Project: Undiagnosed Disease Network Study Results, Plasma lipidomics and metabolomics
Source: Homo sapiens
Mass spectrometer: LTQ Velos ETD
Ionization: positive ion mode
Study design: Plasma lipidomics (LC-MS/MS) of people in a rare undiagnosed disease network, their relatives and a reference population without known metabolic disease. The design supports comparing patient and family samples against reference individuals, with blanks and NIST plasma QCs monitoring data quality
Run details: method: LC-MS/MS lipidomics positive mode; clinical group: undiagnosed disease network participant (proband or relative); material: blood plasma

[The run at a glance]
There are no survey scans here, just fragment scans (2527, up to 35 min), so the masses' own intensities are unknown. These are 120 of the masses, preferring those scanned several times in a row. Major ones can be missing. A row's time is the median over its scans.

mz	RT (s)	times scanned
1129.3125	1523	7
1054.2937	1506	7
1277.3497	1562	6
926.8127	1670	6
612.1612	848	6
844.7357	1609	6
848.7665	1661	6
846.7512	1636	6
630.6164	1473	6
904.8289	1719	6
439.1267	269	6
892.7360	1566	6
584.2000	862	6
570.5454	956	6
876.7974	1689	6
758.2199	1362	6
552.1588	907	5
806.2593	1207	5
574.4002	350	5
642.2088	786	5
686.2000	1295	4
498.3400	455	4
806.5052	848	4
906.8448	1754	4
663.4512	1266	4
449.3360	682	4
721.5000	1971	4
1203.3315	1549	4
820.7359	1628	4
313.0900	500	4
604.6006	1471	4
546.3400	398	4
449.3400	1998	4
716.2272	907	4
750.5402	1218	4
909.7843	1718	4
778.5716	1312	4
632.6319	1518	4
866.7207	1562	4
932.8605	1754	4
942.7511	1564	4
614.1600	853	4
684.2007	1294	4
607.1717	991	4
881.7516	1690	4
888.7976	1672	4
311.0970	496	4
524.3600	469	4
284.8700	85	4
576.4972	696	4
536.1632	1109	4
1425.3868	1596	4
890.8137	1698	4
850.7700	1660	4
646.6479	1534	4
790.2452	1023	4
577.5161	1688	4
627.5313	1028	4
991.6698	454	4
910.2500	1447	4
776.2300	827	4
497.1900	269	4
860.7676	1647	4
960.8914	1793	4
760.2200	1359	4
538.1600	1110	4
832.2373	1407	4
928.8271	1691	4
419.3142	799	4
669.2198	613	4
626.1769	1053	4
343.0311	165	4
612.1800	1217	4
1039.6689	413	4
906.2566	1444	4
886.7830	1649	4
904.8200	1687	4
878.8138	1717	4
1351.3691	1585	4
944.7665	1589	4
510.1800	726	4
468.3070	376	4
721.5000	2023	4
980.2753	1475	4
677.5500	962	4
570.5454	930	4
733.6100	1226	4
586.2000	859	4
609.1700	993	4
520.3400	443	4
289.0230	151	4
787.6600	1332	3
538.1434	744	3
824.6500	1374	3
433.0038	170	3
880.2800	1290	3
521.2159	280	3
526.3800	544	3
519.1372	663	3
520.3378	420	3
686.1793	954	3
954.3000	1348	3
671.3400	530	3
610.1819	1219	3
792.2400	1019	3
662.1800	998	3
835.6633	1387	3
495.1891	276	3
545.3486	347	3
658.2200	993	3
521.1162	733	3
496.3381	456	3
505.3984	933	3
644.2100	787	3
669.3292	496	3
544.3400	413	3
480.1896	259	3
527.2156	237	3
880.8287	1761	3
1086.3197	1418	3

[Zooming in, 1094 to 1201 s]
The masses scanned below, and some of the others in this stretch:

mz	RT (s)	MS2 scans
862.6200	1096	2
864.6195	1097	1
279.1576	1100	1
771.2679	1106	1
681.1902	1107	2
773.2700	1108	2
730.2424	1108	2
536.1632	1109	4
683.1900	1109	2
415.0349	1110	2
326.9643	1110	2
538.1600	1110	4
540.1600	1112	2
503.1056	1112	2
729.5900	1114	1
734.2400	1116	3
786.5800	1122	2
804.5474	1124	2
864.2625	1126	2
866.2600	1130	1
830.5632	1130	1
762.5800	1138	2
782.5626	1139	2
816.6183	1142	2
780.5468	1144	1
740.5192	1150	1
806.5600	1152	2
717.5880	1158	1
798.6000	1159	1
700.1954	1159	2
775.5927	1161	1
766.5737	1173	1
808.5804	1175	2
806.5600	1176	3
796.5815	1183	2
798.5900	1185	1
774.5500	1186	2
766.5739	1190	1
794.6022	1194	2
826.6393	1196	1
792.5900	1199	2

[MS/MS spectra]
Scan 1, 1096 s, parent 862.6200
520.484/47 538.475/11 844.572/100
The ion is C46H88NO13+. This scan alone may not settle the call. Some main peaks are unassigned, so the spectrum may be mixed.

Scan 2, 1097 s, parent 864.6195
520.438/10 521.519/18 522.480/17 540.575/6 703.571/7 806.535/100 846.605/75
Ion formula probably C46H88NO13+. What was isolated is the M+2 isotope of that ion.

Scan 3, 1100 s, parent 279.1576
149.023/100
Likely formula C16H22O4 ([M+H]+, ion C16H23O4+). Class: Benzene and substituted derivatives.
Chance of each structure for C16H22O4 [M+H]+:
  0.27 Dibutyl phthalate, CCCCOC(=O)c1ccccc1C(=O)OCCCC
  0.07 Diisobutyl phthalate, CC(C)COC(=O)c1ccccc1C(=O)OCC(C)C
  0.06 Octyl hydrogen phthalate, CCCCCCCCOC(=O)c1ccccc1C(=O)O
  0.60 other
Annotated peaks:
  149.023: C8H5O3+

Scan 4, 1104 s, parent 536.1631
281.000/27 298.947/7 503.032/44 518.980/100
Reads as siloxane background ion. This scan alone may not settle the call.

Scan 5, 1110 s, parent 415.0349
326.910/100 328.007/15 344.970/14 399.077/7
Reads as inorganic or metal-containing ion. This scan alone may not settle the call.

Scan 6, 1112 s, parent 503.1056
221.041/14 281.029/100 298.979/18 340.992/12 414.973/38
Reads as siloxane background ion. This scan alone may not settle the call.

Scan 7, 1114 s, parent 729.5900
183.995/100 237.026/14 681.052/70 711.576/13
Ion formula probably C41H82N2O6P+. This scan alone may not settle the call.

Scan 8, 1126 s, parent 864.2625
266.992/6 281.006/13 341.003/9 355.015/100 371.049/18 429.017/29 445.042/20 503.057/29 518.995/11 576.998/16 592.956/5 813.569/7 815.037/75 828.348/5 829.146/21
Reads as siloxane background ion. This scan alone may not settle the call.

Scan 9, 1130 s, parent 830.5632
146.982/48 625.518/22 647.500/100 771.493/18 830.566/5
Likely formula C46H82NO8P ([M+Na]+, ion C46H82NNaO8P+). Class: Glycerophospholipids.
Annotated peaks:
  830.566: C46H82NNaO8P+ precursor
  771.493: C43H73NaO8P+ (C3H9N lost)
  146.982: C2H5NaO4P+

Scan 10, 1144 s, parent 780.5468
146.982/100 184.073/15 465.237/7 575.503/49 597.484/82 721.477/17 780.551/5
Likely formula C42H80NO8P ([M+Na]+, ion C42H80NNaO8P+). Class: Glycerophospholipids.
Annotated peaks:
  780.551: C42H80NNaO8P+ precursor
  721.477: C39H71NaO8P+ (C3H9N lost)
  575.503: C37H67O4+
  465.237: C23H39NaO6P+
  146.982: C2H5NaO4P+

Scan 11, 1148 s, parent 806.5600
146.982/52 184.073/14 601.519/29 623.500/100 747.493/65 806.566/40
Ion formula probably C44H82NNaO8P+. Class: Glycerophospholipids. This scan alone may not settle the call.
Annotated peaks:
  806.566: C44H82NNaO8P+ precursor
  747.493: C41H73NaO8P+ (C3H9N lost)
  601.519: C39H69O4+
  146.982: C2H5NaO4P+

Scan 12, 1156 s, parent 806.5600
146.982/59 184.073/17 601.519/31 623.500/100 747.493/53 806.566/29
Ion formula probably C44H82NNaO8P+. Class: Glycerophospholipids. This scan alone may not settle the call.
Annotated peaks:
  806.566: C44H82NNaO8P+ precursor
  747.493: C41H73NaO8P+ (C3H9N lost)
  601.519: C39H69O4+
  146.982: C2H5NaO4P+

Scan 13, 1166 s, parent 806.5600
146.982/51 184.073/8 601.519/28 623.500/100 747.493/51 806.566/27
Ion formula probably C44H82NNaO8P+. Class: Glycerophospholipids. This scan alone may not settle the call.
Annotated peaks:
  806.566: C44H82NNaO8P+ precursor
  747.493: C41H73NaO8P+ (C3H9N lost)
  601.519: C39H69O4+
  146.982: C2H5NaO4P+

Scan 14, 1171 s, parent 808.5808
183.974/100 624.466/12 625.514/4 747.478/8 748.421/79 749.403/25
Ion formula probably C46H83NO8P+. This scan alone may not settle the call. Some main peaks are unassigned, so the spectrum may be mixed.

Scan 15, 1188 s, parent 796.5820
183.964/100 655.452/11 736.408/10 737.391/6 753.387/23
Ion formula probably C45H83NO8P+.
Annotated peaks:
  183.964: C2H3NO7P+

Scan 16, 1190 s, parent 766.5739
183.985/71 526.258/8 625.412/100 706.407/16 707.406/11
Ion formula probably C44H81NO7P+. This scan alone may not settle the call.

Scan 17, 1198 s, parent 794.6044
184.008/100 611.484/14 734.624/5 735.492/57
The ion is C46H85NO7P+. Class: Glycerophospholipids. This scan alone may not settle the call.

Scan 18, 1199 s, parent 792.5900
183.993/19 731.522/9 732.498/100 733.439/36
Ion formula probably C46H83NO7P+. This scan alone may not settle the call. Some main peaks are unassigned, so the spectrum may be mixed.

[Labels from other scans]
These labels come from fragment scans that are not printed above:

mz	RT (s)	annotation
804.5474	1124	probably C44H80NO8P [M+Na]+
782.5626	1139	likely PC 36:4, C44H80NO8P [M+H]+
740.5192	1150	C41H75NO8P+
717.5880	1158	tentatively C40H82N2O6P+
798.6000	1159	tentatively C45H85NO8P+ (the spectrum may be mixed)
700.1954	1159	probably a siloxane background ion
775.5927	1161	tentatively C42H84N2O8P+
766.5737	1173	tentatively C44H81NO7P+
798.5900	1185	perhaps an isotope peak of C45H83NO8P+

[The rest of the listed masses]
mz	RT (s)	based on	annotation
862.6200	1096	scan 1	probably C46H88NO13+ (the spectrum may be mixed)
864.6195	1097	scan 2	perhaps an isotope peak of C46H88NO13+
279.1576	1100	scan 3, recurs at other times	probably C16H22O4 [M+H]+ (perhaps background, or a peak's tail)
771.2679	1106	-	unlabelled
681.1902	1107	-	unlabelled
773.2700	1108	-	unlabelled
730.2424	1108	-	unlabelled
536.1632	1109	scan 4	probably a siloxane background ion
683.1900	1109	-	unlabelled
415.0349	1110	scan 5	probably an inorganic or metal-containing ion
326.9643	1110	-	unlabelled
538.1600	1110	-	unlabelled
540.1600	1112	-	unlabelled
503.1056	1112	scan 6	probably a siloxane background ion
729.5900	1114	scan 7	tentatively C41H82N2O6P+
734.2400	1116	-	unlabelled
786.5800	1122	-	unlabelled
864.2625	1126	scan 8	probably a siloxane background ion
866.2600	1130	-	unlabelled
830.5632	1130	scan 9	probably C46H82NO8P [M+Na]+
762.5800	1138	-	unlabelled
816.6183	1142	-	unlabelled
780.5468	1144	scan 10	probably C42H80NO8P [M+Na]+
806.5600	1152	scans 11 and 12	tentatively C44H82NNaO8P+
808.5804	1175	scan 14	tentatively C46H83NO8P+ (the spectrum may be mixed)
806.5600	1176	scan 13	tentatively C44H82NNaO8P+
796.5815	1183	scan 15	tentatively C45H83NO8P+
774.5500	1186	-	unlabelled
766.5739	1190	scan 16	tentatively C44H81NO7P+
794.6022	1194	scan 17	probably C46H85NO7P+
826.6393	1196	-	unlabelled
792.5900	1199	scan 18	tentatively C46H83NO7P+ (the spectrum may be mixed)